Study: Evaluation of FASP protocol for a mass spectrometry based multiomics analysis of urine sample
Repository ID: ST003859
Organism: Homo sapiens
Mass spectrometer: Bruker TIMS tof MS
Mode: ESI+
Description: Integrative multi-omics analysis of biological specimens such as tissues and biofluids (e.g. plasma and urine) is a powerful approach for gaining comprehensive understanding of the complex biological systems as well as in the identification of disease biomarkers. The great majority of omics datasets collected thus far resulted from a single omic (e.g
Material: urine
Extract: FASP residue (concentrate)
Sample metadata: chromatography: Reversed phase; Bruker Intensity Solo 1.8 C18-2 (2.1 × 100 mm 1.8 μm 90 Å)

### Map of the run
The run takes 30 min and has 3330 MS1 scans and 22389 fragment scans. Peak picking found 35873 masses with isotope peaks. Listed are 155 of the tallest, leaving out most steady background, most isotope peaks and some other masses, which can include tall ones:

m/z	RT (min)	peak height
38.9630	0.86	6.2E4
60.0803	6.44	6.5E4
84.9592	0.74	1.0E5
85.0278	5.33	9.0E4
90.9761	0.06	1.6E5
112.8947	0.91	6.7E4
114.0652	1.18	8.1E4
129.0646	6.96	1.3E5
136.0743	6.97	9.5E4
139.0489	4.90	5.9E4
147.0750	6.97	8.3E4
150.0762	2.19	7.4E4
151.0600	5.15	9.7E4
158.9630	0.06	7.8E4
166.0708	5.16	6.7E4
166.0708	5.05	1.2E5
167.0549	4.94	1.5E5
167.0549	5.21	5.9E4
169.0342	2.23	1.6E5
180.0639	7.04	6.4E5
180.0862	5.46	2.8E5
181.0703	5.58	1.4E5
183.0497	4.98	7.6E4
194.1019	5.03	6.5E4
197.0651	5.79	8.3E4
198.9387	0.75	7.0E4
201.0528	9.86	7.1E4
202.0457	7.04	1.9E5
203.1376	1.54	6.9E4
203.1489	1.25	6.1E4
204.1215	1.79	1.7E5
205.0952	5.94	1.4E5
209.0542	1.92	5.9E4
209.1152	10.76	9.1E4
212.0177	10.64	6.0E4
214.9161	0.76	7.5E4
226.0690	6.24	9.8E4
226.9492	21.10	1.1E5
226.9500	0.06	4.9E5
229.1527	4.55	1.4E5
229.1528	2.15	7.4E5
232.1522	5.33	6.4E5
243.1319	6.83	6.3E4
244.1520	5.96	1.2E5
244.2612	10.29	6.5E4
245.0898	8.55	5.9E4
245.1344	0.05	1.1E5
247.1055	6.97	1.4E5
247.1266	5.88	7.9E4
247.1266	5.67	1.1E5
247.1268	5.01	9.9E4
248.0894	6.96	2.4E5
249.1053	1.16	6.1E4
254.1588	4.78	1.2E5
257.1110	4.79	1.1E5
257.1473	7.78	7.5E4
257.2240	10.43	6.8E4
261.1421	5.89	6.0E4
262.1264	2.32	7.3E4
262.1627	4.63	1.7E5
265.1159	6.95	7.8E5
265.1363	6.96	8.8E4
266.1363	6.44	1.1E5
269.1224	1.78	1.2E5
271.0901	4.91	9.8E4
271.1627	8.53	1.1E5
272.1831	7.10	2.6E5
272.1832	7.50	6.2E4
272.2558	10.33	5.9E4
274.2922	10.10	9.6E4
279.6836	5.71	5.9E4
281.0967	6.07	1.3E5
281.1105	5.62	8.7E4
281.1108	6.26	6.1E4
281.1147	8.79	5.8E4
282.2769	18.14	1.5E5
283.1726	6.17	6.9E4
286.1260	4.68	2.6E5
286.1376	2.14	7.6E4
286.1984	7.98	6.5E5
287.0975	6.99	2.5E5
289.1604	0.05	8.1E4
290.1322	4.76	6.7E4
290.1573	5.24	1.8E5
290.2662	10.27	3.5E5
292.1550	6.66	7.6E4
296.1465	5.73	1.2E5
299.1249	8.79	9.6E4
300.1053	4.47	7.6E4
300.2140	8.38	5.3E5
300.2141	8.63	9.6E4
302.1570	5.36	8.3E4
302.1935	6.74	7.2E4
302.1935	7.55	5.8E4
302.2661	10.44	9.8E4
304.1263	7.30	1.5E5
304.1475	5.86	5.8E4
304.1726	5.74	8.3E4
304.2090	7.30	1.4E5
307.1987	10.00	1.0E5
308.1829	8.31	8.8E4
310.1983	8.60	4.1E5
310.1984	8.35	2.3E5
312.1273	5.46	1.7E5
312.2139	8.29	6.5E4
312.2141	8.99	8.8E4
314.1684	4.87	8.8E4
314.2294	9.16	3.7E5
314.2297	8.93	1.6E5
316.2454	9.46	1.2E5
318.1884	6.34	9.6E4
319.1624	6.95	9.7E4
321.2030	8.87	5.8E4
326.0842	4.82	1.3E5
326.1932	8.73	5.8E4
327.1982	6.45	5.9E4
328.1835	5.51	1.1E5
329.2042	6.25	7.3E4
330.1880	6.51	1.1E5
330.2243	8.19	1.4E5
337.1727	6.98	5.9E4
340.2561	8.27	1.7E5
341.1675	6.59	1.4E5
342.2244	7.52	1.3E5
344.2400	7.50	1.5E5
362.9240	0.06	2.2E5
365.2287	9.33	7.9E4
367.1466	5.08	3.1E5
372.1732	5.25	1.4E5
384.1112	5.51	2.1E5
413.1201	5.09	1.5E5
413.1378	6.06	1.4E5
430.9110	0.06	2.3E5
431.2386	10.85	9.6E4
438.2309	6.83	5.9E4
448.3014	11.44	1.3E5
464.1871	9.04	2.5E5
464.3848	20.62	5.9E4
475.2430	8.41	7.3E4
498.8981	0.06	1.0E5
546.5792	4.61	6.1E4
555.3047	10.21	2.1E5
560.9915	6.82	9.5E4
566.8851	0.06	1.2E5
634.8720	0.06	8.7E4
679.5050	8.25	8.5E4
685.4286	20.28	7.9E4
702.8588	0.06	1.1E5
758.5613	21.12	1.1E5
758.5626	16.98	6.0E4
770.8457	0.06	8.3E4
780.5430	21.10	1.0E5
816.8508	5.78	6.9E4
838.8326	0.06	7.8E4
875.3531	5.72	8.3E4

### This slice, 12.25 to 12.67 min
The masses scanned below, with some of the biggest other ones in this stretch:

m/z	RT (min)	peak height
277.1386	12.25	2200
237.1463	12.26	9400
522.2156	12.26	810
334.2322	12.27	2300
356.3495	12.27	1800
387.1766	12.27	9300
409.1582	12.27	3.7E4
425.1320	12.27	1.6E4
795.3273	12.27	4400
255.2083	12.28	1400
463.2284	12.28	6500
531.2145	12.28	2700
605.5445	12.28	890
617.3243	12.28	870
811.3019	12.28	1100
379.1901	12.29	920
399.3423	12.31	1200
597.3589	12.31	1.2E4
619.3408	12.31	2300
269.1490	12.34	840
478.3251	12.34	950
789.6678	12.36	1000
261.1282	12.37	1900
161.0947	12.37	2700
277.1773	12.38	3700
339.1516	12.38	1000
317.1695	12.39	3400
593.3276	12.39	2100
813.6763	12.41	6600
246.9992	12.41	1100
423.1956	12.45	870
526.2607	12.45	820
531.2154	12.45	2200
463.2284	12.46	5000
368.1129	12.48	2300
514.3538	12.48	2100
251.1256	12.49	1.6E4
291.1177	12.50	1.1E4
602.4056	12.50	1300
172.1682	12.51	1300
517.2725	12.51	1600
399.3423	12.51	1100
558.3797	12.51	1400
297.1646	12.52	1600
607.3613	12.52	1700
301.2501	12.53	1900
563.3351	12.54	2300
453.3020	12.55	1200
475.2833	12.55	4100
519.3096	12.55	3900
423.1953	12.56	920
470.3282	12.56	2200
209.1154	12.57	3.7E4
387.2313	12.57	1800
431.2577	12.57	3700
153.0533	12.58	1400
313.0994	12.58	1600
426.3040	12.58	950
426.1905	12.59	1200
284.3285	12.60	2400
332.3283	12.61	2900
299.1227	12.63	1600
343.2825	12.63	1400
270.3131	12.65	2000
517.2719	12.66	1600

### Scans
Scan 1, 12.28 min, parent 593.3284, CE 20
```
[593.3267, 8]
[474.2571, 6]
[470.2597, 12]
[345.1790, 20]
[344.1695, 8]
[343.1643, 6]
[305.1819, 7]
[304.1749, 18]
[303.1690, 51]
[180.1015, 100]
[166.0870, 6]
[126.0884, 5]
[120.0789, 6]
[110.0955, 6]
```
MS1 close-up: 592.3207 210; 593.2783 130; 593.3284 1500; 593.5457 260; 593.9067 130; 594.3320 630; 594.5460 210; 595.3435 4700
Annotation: Tentatively Urobilinogen, CCC1=C(C)C(Cc2[nH]c(Cc3[nH]c(CC4NC(=O)C(C)=C4CC)c(C)c3CCC(=O)O)c(CCC(=O)O)c2C)NC1=O (C33H44N4O6, [M+H]+). Likely class: Tetrapyrroles and derivatives.
Peaks: 110.0955 = C7H12N+ | 180.1015 = C10H14NO2+ | 303.1690 = C17H23N2O3+ | 345.1790 = C19H25N2O4+ | 474.2571 = C25H36N3O6+ loss of C8H9N | 593.3267 = C33H45N4O6+ precursor
Candidates for C33H44N4O6 [M+H]+, with the chance of each: Urobilinogen, CCC1=C(C)C(Cc2[nH]c(Cc3[nH]c(CC4NC(=O)C(C)=C4CC)c(C)c3CCC(=O)O)c(CCC(=O)O)c2C)NC1=O (61%) | CCC1=C(C)C(Cc2[nH]c(Cc3[nH]c(CC4NC(=O)C(CC)=C4C)c(C)c3CCC(=O)O)c(CCC(=O)O)c2C)NC1=O (6%) | not listed (33%)

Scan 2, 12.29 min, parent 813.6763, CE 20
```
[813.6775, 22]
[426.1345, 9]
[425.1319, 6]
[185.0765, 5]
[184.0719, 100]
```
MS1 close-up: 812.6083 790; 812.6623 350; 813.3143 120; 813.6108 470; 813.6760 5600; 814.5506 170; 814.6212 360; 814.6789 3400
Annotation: [M+H]+ of SM 42:2;O2, C47H93N2O6P (rule-based lipid annotation).
Peaks: 184.0719 = C5H15NO4P+ | 813.6775 = C47H94N2O6P+ precursor

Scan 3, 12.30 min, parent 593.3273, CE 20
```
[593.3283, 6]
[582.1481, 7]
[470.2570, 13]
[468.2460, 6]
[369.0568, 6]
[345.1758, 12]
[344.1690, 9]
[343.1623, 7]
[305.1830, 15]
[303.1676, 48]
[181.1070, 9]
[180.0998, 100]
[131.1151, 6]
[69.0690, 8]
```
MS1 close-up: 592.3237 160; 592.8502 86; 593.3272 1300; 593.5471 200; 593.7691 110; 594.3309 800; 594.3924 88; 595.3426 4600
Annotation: Tentatively Urobilinogen, CCC1=C(C)C(Cc2[nH]c(Cc3[nH]c(CC4NC(=O)C(C)=C4CC)c(C)c3CCC(=O)O)c(CCC(=O)O)c2C)NC1=O (C33H44N4O6, [M+H]+). Likely class: Tetrapyrroles and derivatives.
Peaks: 69.0690 = C5H9+ | 180.0998 = C10H14NO2+ | 181.1070 = C8H13N4O+ | 303.1676 = C17H23N2O3+ | 305.1830 = C17H25N2O3+ | 343.1623 = C19H23N2O4+ | 468.2460 = C26H34N3O5+ loss of C7H11NO | 593.3283 = C33H45N4O6+ precursor
Candidates for C33H44N4O6 [M+H]+, with the chance of each: Urobilinogen, CCC1=C(C)C(Cc2[nH]c(Cc3[nH]c(CC4NC(=O)C(C)=C4CC)c(C)c3CCC(=O)O)c(CCC(=O)O)c2C)NC1=O (61%) | CCC1=C(C)C(Cc2[nH]c(Cc3[nH]c(CC4NC(=O)C(CC)=C4C)c(C)c3CCC(=O)O)c(CCC(=O)O)c2C)NC1=O (6%) | not listed (33%)

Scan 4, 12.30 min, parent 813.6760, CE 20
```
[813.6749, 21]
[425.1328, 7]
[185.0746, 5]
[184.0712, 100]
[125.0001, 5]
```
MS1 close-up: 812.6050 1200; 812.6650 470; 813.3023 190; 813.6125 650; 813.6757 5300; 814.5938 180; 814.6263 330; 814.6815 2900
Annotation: SM 42:2;O2, C47H93N2O6P, [M+H]+; sphingomyelin by its class-specific fragments.
Peaks: 184.0712 = C5H15NO4P+ | 813.6749 = C47H94N2O6P+ precursor

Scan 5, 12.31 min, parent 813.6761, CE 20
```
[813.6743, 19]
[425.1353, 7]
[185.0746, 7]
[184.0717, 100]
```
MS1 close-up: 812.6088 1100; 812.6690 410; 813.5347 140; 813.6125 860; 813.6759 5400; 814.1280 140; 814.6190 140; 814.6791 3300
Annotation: [M+H]+ of SM 42:2;O2, C47H93N2O6P (rule-based lipid annotation).
Peaks: 184.0717 = C5H15NO4P+ | 813.6743 = C47H94N2O6P+ precursor

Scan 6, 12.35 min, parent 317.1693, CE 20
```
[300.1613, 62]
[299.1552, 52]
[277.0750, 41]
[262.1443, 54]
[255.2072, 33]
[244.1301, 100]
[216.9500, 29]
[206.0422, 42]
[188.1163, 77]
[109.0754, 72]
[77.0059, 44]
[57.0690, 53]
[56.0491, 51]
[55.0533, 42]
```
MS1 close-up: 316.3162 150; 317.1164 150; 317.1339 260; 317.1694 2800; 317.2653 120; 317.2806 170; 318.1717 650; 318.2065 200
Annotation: Candidate ion formulas, none certain: C15H21N6O2+, score 0.62. If right, neutral C15H20N6O2, [M+H]+. Assuming C15H21N6O2+: assigned product ions: 188.1163 C11H14N3+, 109.0754 C6H9N2+, 57.0690 C4H9+, 56.0491 C3H6N+, 55.0533 C4H7+.

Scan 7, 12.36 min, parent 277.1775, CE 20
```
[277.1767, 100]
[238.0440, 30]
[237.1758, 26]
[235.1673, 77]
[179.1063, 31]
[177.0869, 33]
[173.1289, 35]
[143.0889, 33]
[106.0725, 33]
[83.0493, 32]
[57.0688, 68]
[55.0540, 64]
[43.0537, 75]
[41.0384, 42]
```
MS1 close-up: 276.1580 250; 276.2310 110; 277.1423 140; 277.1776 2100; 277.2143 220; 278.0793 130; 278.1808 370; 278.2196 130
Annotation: The ion is C17H25O3+. Possibly formed in the source.
Peaks: 41.0384 = C3H5+ | 43.0537 = C3H7+ | 55.0540 = C4H7+ | 57.0688 = C4H9+ | 83.0493 = C5H7O+ loss of C12H18O2 | 179.1063 = C11H15O2+ loss of C6H10O | 235.1673 = C15H23O2+ loss of C2H2O | 277.1767 = C17H25O3+ precursor

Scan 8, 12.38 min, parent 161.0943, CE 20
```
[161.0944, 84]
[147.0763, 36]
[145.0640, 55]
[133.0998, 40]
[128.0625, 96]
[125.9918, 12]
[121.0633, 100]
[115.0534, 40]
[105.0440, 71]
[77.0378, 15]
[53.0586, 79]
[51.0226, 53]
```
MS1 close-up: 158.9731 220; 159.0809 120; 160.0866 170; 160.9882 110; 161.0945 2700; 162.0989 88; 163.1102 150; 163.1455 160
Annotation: Ion formula probably C11H13O+.
Peaks: 51.0226 = C4H3+ loss of C7H10O | 77.0378 = C6H5+ loss of C5H8O | 115.0534 = C9H7+ loss of C2H6O | 121.0633 = C8H9O+ loss of C3H4 | 133.0998 = C10H13+ loss of CO | 145.0640 = C10H9O+ loss of CH4 | 161.0944 = C11H13O+ precursor

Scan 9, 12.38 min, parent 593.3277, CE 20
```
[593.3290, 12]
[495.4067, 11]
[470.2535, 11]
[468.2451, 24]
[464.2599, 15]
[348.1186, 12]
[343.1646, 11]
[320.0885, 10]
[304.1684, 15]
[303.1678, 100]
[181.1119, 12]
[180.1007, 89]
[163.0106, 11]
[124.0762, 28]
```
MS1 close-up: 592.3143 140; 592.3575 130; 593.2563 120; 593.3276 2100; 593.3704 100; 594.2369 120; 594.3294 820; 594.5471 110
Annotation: Likely formula C33H44N4O6 ([M+H]+, ion C33H45N4O6+). Likely class: Tetrapyrroles and derivatives.
Peaks: 180.1007 = C10H14NO2+ | 303.1678 = C17H23N2O3+ | 320.0885 = C19H14NO4+ | 343.1646 = C22H21N3O+• | 348.1186 = C19H16N4O3+• | 464.2599 = C23H36N4O6+• | 468.2451 = C26H34N3O5+ loss of C7H11NO | 470.2535 = C30H34N2O3+• | 593.3290 = C33H45N4O6+ precursor
Candidates for C33H44N4O6 [M+H]+, with the chance of each: Urobilinogen, CCC1=C(C)C(Cc2[nH]c(Cc3[nH]c(CC4NC(=O)C(C)=C4CC)c(C)c3CCC(=O)O)c(CCC(=O)O)c2C)NC1=O (47%) | CCC1=C(C)C(Cc2[nH]c(Cc3[nH]c(CC4NC(=O)C(CC)=C4C)c(C)c3CCC(=O)O)c(CCC(=O)O)c2C)NC1=O (14%) | not listed (39%)

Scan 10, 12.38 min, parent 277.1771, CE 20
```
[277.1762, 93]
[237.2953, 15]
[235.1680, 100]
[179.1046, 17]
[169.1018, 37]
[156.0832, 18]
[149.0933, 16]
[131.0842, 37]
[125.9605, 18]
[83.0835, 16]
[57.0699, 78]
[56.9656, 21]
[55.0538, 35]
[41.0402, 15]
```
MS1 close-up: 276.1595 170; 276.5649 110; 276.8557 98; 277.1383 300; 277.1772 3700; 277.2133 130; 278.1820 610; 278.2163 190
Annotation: The ion is C17H25O3+.
Peaks: 55.0538 = C4H7+ | 57.0699 = C4H9+ | 131.0842 = C10H11+ loss of C7H14O3 | 179.1046 = C11H15O2+ loss of C6H10O | 235.1680 = C15H23O2+ loss of C2H2O | 277.1762 = C17H25O3+ precursor

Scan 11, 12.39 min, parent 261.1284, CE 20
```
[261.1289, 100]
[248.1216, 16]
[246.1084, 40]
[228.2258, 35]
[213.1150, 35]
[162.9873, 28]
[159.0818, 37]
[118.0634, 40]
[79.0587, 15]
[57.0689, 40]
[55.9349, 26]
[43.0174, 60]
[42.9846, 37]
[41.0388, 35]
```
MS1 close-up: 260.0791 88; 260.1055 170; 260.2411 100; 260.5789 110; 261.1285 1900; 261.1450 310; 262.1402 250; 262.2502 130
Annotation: By mass alone: 57.0689 C4H9+, 43.0174 C2H3O+, 41.0388 C3H5+.

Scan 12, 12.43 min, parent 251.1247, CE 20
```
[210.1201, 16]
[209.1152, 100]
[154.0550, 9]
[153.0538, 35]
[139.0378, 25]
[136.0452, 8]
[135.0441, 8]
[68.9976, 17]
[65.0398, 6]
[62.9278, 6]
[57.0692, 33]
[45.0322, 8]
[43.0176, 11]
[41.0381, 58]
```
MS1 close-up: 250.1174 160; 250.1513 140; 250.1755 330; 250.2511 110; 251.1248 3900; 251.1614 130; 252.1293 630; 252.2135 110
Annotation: Likely formula C14H18O4 ([M+H]+, ion C14H19O4+). A better scan would help confirm this.
Peaks: 41.0381 = C3H5+ | 43.0176 = C2H3O+ | 45.0322 = C2H5O+ | 57.0692 = C4H9+ loss of C10H10O4 | 68.9976 = C3HO2+ loss of C11H18O2 | 139.0378 = C7H7O3+ loss of C7H12O | 153.0538 = C8H9O3+ loss of C6H10O | 209.1152 = C12H17O3+ loss of C2H2O

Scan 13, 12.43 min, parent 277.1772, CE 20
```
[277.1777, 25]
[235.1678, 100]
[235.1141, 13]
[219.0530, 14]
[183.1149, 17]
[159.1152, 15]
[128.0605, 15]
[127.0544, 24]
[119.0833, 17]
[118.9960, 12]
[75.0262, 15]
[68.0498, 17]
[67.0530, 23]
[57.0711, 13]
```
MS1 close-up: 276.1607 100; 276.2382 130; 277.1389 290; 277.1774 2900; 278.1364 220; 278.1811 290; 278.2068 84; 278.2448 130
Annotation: Ion formula probably C17H25O3+.
Peaks: 67.0530 = C5H7+ | 128.0605 = C10H8+• | 159.1152 = C12H15+ loss of C5H10O3 | 183.1149 = C14H15+ | 235.1678 = C15H23O2+ loss of C2H2O | 277.1777 = C17H25O3+ precursor

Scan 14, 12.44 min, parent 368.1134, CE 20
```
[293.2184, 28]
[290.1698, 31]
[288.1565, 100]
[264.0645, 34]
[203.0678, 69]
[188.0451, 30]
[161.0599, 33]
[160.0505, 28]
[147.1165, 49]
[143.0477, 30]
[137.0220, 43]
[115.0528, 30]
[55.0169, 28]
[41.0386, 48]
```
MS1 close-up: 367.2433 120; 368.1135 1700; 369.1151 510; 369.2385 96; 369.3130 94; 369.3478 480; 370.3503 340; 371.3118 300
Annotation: By mass alone: 143.0477 C10H7O+, 55.0169 C3H3O+, 41.0386 C3H5+.

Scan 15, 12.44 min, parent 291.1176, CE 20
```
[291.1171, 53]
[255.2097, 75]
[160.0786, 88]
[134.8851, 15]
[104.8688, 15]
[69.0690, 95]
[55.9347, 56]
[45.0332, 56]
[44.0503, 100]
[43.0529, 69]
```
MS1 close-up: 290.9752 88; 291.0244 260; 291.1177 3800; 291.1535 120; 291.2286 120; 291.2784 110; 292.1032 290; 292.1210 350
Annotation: By mass alone: 69.0690 C5H9+, 45.0332 C2H5O+.

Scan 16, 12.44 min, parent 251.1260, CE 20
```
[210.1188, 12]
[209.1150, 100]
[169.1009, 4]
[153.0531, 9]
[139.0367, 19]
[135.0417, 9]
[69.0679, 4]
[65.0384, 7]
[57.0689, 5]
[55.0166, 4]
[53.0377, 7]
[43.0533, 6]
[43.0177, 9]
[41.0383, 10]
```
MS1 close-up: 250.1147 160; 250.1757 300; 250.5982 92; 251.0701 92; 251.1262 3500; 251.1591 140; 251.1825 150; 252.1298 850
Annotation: Likely formula C14H18O4 ([M+H]+, ion C14H19O4+). A better scan would help confirm this.
Peaks: 41.0383 = C3H5+ | 43.0177 = C2H3O+ | 43.0533 = C3H7+ | 53.0377 = C4H5+ loss of C10H14O4 | 55.0166 = C3H3O+ loss of C11H16O3 | 57.0689 = C4H9+ loss of C10H10O4 | 65.0384 = C5H5+ loss of C9H14O4 | 153.0531 = C8H9O3+ loss of C6H10O | 169.1009 = C13H13+ | 209.1150 = C12H17O3+ loss of C2H2O

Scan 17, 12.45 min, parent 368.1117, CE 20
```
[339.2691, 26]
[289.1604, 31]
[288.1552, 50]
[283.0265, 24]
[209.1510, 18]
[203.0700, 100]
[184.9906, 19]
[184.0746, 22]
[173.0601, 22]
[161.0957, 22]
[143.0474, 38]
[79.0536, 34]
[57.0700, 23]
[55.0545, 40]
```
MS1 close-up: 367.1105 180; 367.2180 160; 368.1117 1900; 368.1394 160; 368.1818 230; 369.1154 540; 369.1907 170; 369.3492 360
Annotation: Precursor loses SO3 to 288.1552. By mass alone: 79.0536 C6H7+.

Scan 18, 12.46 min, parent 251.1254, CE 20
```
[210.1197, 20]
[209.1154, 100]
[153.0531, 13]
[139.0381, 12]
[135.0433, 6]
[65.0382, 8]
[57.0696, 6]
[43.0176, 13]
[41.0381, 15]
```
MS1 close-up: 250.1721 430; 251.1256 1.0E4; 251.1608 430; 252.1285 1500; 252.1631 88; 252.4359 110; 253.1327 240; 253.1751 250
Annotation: Likely formula C14H18O4 ([M+H]+, ion C14H19O4+). A better scan would help confirm this.
Peaks: 41.0381 = C3H5+ | 43.0176 = C2H3O+ | 57.0696 = C4H9+ loss of C10H10O4 | 65.0382 = C5H5+ loss of C9H14O4 | 135.0433 = C8H7O2+ loss of C6H12O2 | 139.0381 = C7H7O3+ loss of C7H12O | 153.0531 = C8H9O3+ loss of C6H10O | 209.1154 = C12H17O3+ loss of C2H2O

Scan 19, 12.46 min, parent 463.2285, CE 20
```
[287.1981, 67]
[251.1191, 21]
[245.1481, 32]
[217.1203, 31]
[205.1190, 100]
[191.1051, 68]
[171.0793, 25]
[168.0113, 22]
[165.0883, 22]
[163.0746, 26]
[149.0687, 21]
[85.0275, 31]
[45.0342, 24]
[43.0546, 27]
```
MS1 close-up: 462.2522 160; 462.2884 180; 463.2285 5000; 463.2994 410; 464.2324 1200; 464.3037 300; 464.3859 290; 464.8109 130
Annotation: Ion formula probably C25H35O8+. A better scan would help confirm this. Some main peaks are unassigned, so the spectrum may be mixed.

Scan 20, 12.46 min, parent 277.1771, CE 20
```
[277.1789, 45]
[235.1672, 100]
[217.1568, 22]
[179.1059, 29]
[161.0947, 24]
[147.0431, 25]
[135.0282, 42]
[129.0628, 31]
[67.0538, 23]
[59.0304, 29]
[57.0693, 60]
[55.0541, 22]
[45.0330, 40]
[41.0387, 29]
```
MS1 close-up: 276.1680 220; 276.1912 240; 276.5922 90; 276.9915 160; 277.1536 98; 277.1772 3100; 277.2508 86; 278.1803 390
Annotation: Ion formula probably C17H25O3+.
Peaks: 41.0387 = C3H5+ | 45.0330 = C2H5O+ | 55.0541 = C4H7+ | 57.0693 = C4H9+ | 67.0538 = C5H7+ | 147.0431 = C9H7O2+ loss of C8H18O | 161.0947 = C11H13O+ loss of C6H12O2 | 179.1059 = C11H15O2+ loss of C6H10O | 217.1568 = C15H21O+ loss of C2H4O2 | 235.1672 = C15H23O2+ loss of C2H2O | 277.1789 = C17H25O3+ precursor

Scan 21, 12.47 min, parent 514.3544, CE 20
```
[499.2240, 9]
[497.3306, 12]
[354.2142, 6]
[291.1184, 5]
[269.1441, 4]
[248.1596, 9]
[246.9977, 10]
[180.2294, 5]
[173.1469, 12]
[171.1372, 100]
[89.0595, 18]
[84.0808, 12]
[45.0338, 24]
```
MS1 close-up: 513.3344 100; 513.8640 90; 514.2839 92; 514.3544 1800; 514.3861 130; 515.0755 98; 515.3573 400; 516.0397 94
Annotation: By mass alone: 171.1372 C10H19O2+, 89.0595 C4H9O2+.

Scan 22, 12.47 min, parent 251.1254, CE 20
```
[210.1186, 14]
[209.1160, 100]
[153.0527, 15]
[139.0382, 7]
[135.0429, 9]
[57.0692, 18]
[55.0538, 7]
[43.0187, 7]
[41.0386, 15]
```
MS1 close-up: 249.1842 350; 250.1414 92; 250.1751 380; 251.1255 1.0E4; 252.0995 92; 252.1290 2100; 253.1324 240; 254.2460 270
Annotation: Likely formula C14H18O4 ([M+H]+, ion C14H19O4+). A better scan would help confirm this.
Peaks: 41.0386 = C3H5+ | 55.0538 = C4H7+ loss of C10H12O4 | 57.0692 = C4H9+ loss of C10H10O4 | 135.0429 = C8H7O2+ loss of C6H12O2 | 139.0382 = C7H7O3+ loss of C7H12O | 153.0527 = C8H9O3+ loss of C6H10O | 209.1160 = C12H17O3+ loss of C2H2O

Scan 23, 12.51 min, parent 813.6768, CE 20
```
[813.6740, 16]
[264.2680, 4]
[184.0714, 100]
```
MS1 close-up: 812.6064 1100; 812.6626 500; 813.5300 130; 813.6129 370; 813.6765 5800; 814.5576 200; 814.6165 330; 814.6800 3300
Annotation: Fragments are those of a sphingomyelin. Mass fits SM 42:2;O2, C47H93N2O6P, as [M+H]+.
Peaks: 184.0714 = C5H15NO4P+ | 813.6740 = C47H94N2O6P+ precursor

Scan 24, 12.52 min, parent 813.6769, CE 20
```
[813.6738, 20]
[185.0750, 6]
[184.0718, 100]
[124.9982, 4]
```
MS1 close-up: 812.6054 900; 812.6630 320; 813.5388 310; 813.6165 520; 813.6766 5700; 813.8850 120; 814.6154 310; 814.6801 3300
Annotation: Fragments are those of a sphingomyelin. Mass fits SM 42:2;O2, C47H93N2O6P, as [M+H]+.
Peaks: 184.0718 = C5H15NO4P+ | 813.6738 = C47H94N2O6P+ precursor

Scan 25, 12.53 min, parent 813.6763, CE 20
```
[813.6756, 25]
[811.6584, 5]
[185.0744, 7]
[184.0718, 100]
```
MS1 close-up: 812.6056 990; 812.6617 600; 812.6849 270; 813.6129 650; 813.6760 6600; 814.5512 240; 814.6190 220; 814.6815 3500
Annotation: sphingomyelin; SM 42:2;O2; C47H93N2O6P; [M+H]+.
Peaks: 184.0718 = C5H15NO4P+ | 813.6756 = C47H94N2O6P+ precursor

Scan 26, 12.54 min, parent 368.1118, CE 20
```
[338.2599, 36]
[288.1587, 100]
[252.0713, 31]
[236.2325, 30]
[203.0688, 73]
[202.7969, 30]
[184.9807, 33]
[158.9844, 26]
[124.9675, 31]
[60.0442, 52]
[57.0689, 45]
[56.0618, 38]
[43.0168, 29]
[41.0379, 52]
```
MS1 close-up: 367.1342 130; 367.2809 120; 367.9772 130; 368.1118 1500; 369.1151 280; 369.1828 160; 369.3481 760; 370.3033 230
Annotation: By mass alone: 60.0442 C2H6NO+, 41.0379 C3H5+.

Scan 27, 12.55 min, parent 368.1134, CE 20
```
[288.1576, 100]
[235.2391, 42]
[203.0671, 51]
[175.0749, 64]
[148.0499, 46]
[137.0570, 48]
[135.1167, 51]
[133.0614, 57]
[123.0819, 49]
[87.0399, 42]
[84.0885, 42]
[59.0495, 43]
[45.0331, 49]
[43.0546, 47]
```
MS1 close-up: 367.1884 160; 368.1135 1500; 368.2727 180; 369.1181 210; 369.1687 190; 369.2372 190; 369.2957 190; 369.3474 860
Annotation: Precursor loses SO3 to 288.1576. By mass alone: 45.0331 C2H5O+.

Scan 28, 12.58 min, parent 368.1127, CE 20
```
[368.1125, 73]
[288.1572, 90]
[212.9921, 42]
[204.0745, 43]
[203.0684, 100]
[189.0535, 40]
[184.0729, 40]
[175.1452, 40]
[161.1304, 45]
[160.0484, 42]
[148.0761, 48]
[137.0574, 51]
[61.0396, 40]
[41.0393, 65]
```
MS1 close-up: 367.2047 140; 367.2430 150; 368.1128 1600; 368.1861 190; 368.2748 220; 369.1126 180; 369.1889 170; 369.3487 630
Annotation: Precursor loses SO3 to 288.1572.

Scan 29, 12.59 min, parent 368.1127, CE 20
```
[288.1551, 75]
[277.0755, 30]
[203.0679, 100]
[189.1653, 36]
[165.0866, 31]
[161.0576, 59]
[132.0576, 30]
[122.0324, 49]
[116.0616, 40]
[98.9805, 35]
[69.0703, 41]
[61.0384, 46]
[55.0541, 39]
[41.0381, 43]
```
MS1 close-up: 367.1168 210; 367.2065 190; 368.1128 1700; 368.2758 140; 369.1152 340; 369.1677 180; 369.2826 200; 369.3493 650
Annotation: By mass alone: 55.0541 C4H7+, 41.0381 C3H5+.

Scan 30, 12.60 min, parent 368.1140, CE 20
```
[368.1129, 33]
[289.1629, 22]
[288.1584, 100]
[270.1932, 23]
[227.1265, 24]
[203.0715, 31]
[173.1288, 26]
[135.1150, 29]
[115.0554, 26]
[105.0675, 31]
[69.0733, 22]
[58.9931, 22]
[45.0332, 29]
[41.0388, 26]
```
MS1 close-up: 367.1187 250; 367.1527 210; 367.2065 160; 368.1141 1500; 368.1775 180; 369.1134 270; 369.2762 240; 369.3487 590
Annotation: Precursor loses SO3 to 288.1584. By mass alone: 45.0332 C2H5O+.

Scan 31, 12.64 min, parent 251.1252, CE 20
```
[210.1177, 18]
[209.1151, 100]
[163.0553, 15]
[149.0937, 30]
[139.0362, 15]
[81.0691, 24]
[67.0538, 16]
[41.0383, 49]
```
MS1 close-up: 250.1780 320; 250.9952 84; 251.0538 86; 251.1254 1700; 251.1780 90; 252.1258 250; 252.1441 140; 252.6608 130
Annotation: The ion is C14H19O4+.
Peaks: 41.0383 = C3H5+ | 67.0538 = C5H7+ loss of C9H12O4 | 81.0691 = C6H9+ loss of C8H10O4 | 209.1151 = C12H17O3+ loss of C2H2O
Candidates for C14H20O5 [M+H-H2O]+, with the chance of each: CCCCCc1oc(CCC(=O)O)c(C(=O)O)c1C (10%) | not listed (90%)

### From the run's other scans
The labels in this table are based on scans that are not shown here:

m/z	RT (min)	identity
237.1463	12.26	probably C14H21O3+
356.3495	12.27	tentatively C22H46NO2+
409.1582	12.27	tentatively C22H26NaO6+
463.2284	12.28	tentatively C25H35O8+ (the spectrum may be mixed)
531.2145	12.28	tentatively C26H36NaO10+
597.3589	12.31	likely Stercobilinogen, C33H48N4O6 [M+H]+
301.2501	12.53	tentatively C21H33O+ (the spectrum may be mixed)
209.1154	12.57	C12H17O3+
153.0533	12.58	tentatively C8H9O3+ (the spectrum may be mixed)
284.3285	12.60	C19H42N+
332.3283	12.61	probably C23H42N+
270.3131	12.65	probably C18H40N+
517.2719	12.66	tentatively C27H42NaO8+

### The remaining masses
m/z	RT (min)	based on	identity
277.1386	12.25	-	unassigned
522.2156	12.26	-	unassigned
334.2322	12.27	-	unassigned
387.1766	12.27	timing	probably [M+H]+ of the molecule that gives 409.1582 (tentatively C22H26O6)
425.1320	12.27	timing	probably [M+K]+ of the molecule that gives 409.1582 (tentatively C22H26O6)
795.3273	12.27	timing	probably [2M+Na]+ of the molecule that gives 409.1582 (tentatively C22H26O6)
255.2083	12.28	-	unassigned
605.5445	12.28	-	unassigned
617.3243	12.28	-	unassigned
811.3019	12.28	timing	probably [2M+K]+ of the molecule that gives 409.1582 (tentatively C22H26O6)
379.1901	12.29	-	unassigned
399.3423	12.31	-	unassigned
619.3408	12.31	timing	probably [M+Na]+ of the molecule that gives 597.3589 (likely Stercobilinogen)
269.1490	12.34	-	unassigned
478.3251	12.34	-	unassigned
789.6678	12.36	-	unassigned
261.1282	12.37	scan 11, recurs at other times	unassigned (perhaps background, or a peak's tail)
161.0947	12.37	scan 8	tentatively C11H13O+
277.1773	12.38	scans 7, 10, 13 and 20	C17H25O3+
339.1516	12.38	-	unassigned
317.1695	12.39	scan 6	unassigned
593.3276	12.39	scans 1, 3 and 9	tentatively Urobilinogen, C33H44N4O6 [M+H]+
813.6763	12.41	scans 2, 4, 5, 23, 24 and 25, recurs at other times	SM 42:2;O2, C47H93N2O6P [M+H]+ (perhaps background, or a peak's tail)
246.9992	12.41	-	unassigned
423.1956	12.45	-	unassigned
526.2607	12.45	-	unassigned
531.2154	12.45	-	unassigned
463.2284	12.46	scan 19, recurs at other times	tentatively C25H35O8+ (the spectrum may be mixed) (perhaps background, or a peak's tail)
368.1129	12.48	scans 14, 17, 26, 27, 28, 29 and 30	unassigned
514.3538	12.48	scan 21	unassigned
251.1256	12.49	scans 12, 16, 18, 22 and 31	probably C14H18O4 [M+H]+
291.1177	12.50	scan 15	unassigned
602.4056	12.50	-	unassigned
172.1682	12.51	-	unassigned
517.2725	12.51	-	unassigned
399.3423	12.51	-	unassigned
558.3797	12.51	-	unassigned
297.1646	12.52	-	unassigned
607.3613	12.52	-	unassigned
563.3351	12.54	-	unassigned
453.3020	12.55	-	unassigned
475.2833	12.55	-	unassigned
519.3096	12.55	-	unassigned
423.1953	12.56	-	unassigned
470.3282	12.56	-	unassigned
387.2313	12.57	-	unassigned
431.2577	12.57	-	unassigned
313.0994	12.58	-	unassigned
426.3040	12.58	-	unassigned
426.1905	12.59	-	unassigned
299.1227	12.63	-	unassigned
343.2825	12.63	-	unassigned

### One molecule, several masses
- At 12.27 min, 5 masses probably come from one molecule, C22H26O6: 409.1582 [M+Na]+, 387.1766 [M+H]+, 425.1320 [M+K]+, 795.3273 [2M+Na]+ and 811.3019 [2M+K]+.
- At 12.31 min, 2 masses probably come from one molecule, likely Stercobilinogen (C33H48N4O6): 597.3589 [M+H]+ and 619.3408 [M+Na]+.